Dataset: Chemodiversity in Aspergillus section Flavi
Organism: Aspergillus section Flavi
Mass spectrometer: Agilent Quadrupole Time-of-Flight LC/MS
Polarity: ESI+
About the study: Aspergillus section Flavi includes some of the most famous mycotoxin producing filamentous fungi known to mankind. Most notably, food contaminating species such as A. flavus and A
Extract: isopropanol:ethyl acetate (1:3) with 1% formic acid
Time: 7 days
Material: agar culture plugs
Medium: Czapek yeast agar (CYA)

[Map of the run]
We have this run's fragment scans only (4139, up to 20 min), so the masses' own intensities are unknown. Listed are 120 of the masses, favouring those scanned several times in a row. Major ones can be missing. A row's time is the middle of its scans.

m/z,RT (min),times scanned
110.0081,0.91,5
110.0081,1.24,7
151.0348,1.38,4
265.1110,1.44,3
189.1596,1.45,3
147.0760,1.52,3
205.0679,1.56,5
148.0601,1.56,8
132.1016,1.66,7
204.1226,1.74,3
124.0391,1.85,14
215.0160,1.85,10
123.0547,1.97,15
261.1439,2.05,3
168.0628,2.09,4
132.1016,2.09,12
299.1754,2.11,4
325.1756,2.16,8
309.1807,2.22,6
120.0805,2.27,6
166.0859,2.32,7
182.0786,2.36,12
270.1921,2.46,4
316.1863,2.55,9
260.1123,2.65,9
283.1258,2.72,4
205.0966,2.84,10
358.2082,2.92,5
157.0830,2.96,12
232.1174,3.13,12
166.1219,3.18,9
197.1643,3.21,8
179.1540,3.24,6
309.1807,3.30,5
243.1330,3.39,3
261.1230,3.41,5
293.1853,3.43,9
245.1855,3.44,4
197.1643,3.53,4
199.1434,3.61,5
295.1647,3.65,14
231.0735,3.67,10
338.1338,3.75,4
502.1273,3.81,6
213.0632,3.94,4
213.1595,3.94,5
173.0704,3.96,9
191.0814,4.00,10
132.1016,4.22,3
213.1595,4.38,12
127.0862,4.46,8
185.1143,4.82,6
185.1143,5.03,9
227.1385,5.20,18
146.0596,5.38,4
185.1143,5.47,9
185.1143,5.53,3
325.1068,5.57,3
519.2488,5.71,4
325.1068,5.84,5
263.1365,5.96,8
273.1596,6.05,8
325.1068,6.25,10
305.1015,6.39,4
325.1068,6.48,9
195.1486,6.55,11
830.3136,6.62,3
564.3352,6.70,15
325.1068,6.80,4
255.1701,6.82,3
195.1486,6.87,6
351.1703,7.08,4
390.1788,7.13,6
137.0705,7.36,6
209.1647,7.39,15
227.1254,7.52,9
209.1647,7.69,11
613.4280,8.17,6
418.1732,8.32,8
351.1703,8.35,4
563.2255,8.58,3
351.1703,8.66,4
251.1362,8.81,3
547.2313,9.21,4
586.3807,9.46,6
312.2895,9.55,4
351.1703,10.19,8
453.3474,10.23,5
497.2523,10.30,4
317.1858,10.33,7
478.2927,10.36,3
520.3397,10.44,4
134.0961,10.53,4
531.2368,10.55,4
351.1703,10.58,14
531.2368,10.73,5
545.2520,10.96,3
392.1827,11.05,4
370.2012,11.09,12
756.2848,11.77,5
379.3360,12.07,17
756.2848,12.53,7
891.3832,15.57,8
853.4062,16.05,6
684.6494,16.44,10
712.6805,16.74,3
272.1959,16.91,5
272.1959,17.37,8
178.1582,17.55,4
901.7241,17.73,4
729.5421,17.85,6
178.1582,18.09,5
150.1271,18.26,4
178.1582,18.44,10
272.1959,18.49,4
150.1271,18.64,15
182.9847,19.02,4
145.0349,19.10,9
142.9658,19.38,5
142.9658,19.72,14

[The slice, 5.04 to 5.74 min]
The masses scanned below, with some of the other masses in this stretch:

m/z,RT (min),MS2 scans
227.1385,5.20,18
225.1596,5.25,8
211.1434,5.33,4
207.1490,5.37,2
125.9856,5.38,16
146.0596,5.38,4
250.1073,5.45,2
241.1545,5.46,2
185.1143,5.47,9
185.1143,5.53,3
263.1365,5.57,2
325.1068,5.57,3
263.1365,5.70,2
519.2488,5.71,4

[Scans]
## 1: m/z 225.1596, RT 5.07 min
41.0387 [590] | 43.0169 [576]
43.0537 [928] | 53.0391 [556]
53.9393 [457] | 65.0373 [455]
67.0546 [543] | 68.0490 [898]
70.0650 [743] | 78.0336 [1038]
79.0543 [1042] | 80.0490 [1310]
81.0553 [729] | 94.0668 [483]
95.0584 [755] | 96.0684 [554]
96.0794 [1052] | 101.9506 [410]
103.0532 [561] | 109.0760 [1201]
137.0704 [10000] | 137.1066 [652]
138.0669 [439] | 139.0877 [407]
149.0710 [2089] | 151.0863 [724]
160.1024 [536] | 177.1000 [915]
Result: Likely formula C12H20N2O2 ([M+H]+, ion C12H21N2O2+). Estimated probability 0.93.
Peak assignments:
  41.0387 C3H5+
  43.0169 C2H3O+
  43.0537 C3H7+
  53.0391 C4H5+
  67.0546 C5H7+
  68.0490 C4H6N+
  70.0650 C4H8N+
  78.0336 C5H4N+
  79.0543 C6H7+
  80.0490 C5H6N+
  103.0532 C8H7+
  109.0760 C6H9N2+
  137.0704 C7H9N2O+
  137.1066 C8H13N2+
  151.0863 C8H11N2O+

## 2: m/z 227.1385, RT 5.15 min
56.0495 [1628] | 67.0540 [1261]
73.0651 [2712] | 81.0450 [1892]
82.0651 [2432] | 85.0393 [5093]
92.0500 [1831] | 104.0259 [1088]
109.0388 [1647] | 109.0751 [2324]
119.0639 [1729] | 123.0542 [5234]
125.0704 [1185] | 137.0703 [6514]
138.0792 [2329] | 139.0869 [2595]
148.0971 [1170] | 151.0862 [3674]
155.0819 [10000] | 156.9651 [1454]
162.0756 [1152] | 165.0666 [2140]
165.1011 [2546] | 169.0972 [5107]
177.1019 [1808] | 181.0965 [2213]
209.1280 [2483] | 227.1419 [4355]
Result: Likely formula C11H18N2O3 ([M+H]+, ion C11H19N2O3+). Estimated probability 0.92.
Peak assignments:
  56.0495 C3H6N+
  67.0540 C5H7+
  73.0651 C4H9O+
  81.0450 C4H5N2+
  82.0651 C5H8N+
  85.0393 C3H5N2O+
  92.0500 C6H6N+
  104.0259 C7H4O+•
  109.0388 C5H5N2O+
  109.0751 C6H9N2+
  123.0542 C6H7N2O+
  125.0704 C6H9N2O+
  137.0703 C7H9N2O+
  138.0792 C7H10N2O+•
  139.0869 C7H11N2O+
  148.0971 C6H14NO3+
  151.0862 C8H11N2O+
  155.0819 C7H11N2O2+
  165.1011 C9H13N2O+
  169.0972 C8H13N2O2+
  177.1019 C10H13N2O+
  181.0965 C9H13N2O2+
  209.1280 C11H17N2O2+

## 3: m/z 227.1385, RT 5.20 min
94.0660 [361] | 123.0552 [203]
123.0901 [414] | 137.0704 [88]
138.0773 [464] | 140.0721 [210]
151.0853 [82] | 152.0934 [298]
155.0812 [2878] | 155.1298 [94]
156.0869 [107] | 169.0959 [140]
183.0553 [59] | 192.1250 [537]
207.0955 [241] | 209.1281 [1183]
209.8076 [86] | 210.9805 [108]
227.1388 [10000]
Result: Composition C11H19N2O3+; not identified further. Estimated probability 0.93.
Peak assignments:
  123.0552 C6H7N2O+
  152.0934 C8H12N2O+•
  155.0812 C7H11N2O2+
  169.0959 C8H13N2O2+
  192.1250 C11H16N2O+•
  209.1281 C11H17N2O2+
  227.1388 precursor

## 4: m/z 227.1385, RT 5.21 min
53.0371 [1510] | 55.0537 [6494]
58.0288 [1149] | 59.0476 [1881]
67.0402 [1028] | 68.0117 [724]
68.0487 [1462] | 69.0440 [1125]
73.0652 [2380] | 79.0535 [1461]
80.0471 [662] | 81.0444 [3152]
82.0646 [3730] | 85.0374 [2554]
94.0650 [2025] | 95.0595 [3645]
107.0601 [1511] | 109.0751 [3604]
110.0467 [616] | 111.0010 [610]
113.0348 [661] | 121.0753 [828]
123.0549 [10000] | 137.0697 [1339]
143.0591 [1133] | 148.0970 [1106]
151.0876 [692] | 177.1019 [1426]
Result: Likely formula C11H18N2O3 ([M+H]+, ion C11H19N2O3+). Estimated probability 0.95.
Peak assignments:
  55.0537 C4H7+
  58.0288 C2H4NO+
  68.0487 C4H6N+
  69.0440 C3H5N2+
  73.0652 C4H9O+
  79.0535 C6H7+
  81.0444 C4H5N2+
  82.0646 C5H8N+
  94.0650 C6H8N+
  95.0595 C5H7N2+
  107.0601 C6H7N2+
  109.0751 C6H9N2+
  113.0348 C4H5N2O2+
  121.0753 C7H9N2+
  123.0549 C6H7N2O+
  137.0697 C7H9N2O+
  143.0591 C9H7N2+
  148.0970 C6H14NO3+
  177.1019 C10H13N2O+

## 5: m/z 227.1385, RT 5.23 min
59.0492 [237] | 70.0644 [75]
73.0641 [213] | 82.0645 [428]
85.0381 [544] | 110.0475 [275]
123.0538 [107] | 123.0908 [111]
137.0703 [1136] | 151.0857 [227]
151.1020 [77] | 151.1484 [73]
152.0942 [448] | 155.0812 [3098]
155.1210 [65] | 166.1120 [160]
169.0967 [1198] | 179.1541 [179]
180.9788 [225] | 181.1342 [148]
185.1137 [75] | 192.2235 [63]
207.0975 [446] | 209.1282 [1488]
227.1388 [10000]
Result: Likely formula C11H18N2O3 ([M+H]+, ion C11H19N2O3+). Estimated probability 0.83.
Peak assignments:
  59.0492 C3H7O+
  73.0641 C4H9O+
  82.0645 C5H8N+
  137.0703 C7H9N2O+
  151.0857 C8H11N2O+
  152.0942 C8H12N2O+•
  155.0812 C7H11N2O2+
  169.0967 C8H13N2O2+
  209.1282 C11H17N2O2+
  227.1388 precursor

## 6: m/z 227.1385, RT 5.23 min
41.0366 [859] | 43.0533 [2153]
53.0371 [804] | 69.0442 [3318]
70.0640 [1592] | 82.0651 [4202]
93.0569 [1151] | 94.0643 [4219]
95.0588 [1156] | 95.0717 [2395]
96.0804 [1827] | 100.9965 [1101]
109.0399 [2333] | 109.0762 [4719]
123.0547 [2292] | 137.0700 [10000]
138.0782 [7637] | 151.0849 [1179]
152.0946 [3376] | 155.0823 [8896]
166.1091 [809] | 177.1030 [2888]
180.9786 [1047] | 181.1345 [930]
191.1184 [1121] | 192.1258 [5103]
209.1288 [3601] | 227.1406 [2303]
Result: Likely formula C11H18N2O3 ([M+H]+, ion C11H19N2O3+). Estimated probability 0.92.
Peak assignments:
  43.0533 C3H7+
  69.0442 C3H5N2+
  70.0640 C4H8N+
  82.0651 C5H8N+
  93.0569 C6H7N+•
  94.0643 C6H8N+
  96.0804 C6H10N+
  109.0399 C5H5N2O+
  109.0762 C6H9N2+
  123.0547 C6H7N2O+
  137.0700 C7H9N2O+
  138.0782 C7H10N2O+•
  152.0946 C8H12N2O+•
  191.1184 C11H15N2O+
  192.1258 C11H16N2O+•
  209.1288 C11H17N2O2+
  227.1406 precursor
Chance of each structure for C11H18N2O3 [M+H]+:
  Mutaaspergillic acid, CC(C)Cc1ncc(C(C)(C)O)n(O)c1=O (0.18)
  CC(C)Cc1c(=O)n(O)c(C(C)C)c[n+]1[O-] (0.08)
  CC(C)c1ncc(C(O)C(C)C)n(O)c1=O (in silico) (0.03)
  other (0.71)

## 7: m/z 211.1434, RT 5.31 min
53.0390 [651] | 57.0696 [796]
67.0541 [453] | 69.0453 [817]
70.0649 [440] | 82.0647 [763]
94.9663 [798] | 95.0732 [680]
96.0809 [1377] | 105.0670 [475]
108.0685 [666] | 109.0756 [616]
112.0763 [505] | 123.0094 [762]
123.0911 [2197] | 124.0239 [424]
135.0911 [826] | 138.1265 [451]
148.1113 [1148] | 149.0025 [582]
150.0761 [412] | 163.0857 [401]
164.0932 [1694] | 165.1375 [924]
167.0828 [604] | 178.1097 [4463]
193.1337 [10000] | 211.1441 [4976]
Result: Likely formula C11H18N2O2 ([M+H]+, ion C11H19N2O2+). Estimated probability 0.94. Likely class: Diazines.
Peak assignments:
  53.0390 C4H5+
  57.0696 C4H9+
  67.0541 C5H7+
  69.0453 C3H5N2+
  70.0649 C4H8N+
  82.0647 C5H8N+
  96.0809 C6H10N+
  109.0756 C6H9N2+
  112.0763 C6H10NO+
  123.0911 C7H11N2+
  135.0911 C8H11N2+
  138.1265 C9H16N+
  148.1113 C10H14N+
  163.0857 C9H11N2O+
  164.0932 C9H12N2O+•
  165.1375 C10H17N2+
  178.1097 C10H14N2O+•
  193.1337 C11H17N2O+
  211.1441 precursor

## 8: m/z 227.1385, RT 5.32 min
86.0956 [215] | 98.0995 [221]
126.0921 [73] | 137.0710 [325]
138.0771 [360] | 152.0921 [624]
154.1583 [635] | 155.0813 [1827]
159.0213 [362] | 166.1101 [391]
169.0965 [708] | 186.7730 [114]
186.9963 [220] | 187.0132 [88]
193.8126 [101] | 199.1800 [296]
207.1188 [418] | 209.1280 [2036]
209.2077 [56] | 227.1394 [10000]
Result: Composition C11H19N2O3+; not identified further. Estimated probability 0.93.
Peak assignments:
  86.0956 C5H12N+
  137.0710 C7H9N2O+
  155.0813 C7H11N2O2+
  166.1101 C9H14N2O+•
  169.0965 C8H13N2O2+
  209.1280 C11H17N2O2+
  227.1394 precursor

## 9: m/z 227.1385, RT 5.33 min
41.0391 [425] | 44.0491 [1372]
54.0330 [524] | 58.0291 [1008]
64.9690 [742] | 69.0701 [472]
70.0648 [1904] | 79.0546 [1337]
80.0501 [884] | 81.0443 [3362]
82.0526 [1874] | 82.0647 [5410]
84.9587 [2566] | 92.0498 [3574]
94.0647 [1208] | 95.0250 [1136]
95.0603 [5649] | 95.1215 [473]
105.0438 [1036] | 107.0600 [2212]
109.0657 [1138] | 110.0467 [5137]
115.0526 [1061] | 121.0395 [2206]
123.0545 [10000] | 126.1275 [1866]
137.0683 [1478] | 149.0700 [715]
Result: Likely formula C11H18N2O3 ([M+H]+, ion C11H19N2O3+). Estimated probability 0.94.
Peak assignments:
  41.0391 C3H5+
  44.0491 C2H6N+
  54.0330 C3H4N+
  58.0291 C2H4NO+
  69.0701 C5H9+
  70.0648 C4H8N+
  79.0546 C6H7+
  80.0501 C5H6N+
  81.0443 C4H5N2+
  82.0647 C5H8N+
  92.0498 C6H6N+
  94.0647 C6H8N+
  95.0603 C5H7N2+
  105.0438 C6H5N2+
  107.0600 C6H7N2+
  110.0467 C5H6N2O+•
  121.0395 C6H5N2O+
  123.0545 C6H7N2O+
  126.1275 C8H16N+
  149.0700 C8H9N2O+
Chance of each structure for C11H18N2O3 [M+H]+:
  CC(C)Cc1c(=O)n(O)c(C(C)C)c[n+]1[O-] (0.07)
  Mutaaspergillic acid, CC(C)Cc1ncc(C(C)(C)O)n(O)c1=O (0.05)
  other (0.88)

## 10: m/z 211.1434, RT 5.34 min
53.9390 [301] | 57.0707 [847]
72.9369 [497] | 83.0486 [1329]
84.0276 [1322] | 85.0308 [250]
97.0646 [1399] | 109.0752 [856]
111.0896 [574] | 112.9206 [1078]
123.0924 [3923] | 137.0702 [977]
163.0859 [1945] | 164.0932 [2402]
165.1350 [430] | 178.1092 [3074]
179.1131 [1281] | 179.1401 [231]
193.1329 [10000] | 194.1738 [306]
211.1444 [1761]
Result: Likely formula C11H18N2O2 ([M+H]+, ion C11H19N2O2+). Estimated probability 0.95.
Peak assignments:
  57.0707 C4H9+
  83.0486 C5H7O+
  97.0646 C6H9O+
  109.0752 C6H9N2+
  137.0702 C7H9N2O+
  163.0859 C9H11N2O+
  164.0932 C9H12N2O+•
  178.1092 C10H14N2O+•
  193.1329 C11H17N2O+
  211.1444 precursor

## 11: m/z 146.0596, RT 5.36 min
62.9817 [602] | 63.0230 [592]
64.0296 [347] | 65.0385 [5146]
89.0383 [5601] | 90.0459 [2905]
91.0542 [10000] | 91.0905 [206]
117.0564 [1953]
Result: Composition C9H8NO+; not identified further. Estimated probability 1.00.
Peak assignments:
  63.0230 C5H3+
  65.0385 C5H5+
  89.0383 C7H5+
  90.0459 C7H6+•
  91.0542 C7H7+
  117.0564 C8H7N+•

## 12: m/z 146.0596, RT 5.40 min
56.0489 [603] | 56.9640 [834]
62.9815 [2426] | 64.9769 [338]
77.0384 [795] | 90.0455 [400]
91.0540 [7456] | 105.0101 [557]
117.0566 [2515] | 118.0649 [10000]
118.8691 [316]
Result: Composition C9H8NO+; not identified further. Estimated probability 1.00.
Peak assignments:
  77.0384 C6H5+
  91.0540 C7H7+
  117.0566 C8H7N+•
  118.0649 C8H8N+

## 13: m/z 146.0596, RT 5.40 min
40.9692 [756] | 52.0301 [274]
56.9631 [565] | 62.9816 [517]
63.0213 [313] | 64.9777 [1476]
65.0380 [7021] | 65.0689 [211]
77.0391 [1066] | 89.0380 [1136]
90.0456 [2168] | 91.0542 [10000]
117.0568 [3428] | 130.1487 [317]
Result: Composition C9H8NO+; not identified further. Estimated probability 0.99.
Peak assignments:
  65.0380 C5H5+
  77.0391 C6H5+
  89.0380 C7H5+
  90.0456 C7H6+•
  91.0542 C7H7+
  117.0568 C8H7N+•

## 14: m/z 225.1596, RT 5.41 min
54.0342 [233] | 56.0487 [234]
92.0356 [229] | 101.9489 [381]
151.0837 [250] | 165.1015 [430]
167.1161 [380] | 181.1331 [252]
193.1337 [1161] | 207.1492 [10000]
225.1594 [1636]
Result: Likely formula C12H20N2O2 ([M+H]+, ion C12H21N2O2+). Estimated probability 0.73.
Peak assignments:
  165.1015 C9H13N2O+
  193.1337 C11H17N2O+
  207.1492 C12H19N2O+
  225.1594 precursor

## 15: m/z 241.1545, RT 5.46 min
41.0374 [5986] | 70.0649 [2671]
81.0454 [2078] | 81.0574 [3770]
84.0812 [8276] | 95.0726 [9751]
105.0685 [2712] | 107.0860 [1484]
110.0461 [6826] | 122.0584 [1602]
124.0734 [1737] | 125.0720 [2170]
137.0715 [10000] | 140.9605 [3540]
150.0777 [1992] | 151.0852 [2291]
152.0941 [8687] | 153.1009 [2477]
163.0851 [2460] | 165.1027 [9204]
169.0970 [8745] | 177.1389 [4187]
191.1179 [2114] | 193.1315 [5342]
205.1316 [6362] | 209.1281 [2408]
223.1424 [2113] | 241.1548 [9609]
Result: Best ion formula, uncertain: C12H21N2O3+. Estimated probability 0.80.
Peak assignments:
  70.0649 C4H8N+
  81.0454 C4H5N2+
  84.0812 C5H10N+
  107.0860 C8H11+
  137.0715 C7H9N2O+
  150.0777 C8H10N2O+•
  152.0941 C8H12N2O+•
  153.1009 C8H13N2O+
  165.1027 C9H13N2O+
  169.0970 C8H13N2O2+
  177.1389 C11H17N2+
  191.1179 C11H15N2O+
  209.1281 C11H17N2O2+
  241.1548 precursor
Chance of each structure for C12H20N2O3 [M+H]+:
  Neohydroxyaspergillic Acid, CC(C)Cc1ncc(C(O)C(C)C)n(O)c1=O (0.18)
  other (0.82)

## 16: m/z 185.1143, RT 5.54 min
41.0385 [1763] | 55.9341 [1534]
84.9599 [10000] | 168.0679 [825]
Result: Reads as inorganic or metal-containing ion. A better scan would help confirm this. Estimated probability 0.78.

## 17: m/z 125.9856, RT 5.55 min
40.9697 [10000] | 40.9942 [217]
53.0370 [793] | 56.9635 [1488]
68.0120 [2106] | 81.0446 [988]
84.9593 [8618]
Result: Reads as inorganic or metal-containing ion. Estimated probability 0.80.

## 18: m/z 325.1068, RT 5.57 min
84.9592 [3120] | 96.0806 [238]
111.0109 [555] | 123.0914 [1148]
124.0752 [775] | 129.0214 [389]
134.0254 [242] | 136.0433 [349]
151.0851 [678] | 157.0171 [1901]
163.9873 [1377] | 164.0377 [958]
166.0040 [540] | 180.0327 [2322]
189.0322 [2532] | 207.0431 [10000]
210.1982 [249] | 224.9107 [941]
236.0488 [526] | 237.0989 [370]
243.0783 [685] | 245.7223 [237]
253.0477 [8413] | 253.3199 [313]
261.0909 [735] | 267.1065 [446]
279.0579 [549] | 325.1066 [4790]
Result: Small ions: 124.0752 C7H10NO+, 123.0914 C7H11N2+.

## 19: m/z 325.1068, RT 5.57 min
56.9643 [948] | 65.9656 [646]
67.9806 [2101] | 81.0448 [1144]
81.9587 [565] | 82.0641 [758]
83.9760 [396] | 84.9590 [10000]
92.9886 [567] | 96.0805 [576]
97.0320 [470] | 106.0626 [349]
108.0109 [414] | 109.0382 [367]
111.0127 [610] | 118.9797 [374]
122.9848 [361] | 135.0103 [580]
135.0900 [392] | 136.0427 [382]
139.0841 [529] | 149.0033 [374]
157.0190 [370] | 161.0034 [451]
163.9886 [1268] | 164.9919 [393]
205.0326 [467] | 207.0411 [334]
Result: Small ions: 96.0805 C6H10N+, 81.0448 C4H5N2+.

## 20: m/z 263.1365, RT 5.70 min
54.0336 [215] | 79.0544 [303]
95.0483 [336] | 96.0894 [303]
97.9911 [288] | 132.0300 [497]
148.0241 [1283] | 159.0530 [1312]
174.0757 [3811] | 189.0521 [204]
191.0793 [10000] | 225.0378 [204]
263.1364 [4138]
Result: Best ion formula, uncertain: C12H20N2NaO3+. Estimated probability 0.59.
Peak assignments:
  148.0241 C5H5N2NaO2+•
  159.0530 C7H8N2NaO+
  174.0757 C8H11N2NaO+•
  191.0793 C8H12N2NaO2+
  263.1364 precursor
Chance of each structure for C12H20N2O3 [M+Na]+:
  CCC(C)(O)c1cnc(CC(C)C)c(=O)n1O (0.10)
  other (0.90)

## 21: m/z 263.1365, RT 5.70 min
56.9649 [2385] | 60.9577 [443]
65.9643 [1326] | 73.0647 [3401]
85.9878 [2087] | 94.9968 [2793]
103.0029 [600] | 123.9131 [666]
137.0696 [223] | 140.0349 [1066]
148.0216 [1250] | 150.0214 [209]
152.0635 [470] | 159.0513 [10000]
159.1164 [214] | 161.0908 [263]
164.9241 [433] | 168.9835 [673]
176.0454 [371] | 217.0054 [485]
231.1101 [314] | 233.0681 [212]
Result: Best ion formula, uncertain: C12H20N2NaO3+. A better scan would help confirm this. Some main peaks are unassigned, so the spectrum may be mixed.

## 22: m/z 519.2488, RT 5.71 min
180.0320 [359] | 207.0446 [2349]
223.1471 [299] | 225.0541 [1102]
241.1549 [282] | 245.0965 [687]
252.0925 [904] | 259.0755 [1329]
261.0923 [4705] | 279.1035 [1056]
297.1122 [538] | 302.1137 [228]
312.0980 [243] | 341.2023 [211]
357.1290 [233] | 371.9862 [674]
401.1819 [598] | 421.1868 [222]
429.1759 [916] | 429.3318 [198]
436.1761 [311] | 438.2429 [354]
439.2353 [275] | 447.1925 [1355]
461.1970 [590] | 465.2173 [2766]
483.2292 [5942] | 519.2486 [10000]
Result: Precursor loses 2 H2O to 483.2292, 3 H2O to 465.2173.

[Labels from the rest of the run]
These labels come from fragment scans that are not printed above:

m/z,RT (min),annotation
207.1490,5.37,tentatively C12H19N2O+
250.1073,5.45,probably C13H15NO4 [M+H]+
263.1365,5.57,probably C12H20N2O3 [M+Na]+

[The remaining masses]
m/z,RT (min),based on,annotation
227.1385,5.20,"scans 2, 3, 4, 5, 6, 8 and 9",probably C11H18N2O3 [M+H]+
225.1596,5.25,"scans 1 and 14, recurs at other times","probably C12H20N2O2 [M+H]+ (perhaps background, or a peak's tail)"
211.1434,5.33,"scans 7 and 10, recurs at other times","probably C11H18N2O2 [M+H]+ (perhaps background, or a peak's tail)"
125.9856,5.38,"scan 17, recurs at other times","probably an inorganic or metal-containing ion (perhaps background, or a peak's tail)"
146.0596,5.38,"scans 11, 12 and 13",C9H8NO+
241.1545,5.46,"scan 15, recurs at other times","tentatively C12H21N2O3+ (perhaps background, or a peak's tail)"
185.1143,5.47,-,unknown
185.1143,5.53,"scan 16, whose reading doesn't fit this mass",unknown
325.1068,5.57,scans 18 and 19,unknown
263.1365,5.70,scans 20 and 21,tentatively C12H20N2NaO3+
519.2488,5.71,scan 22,unknown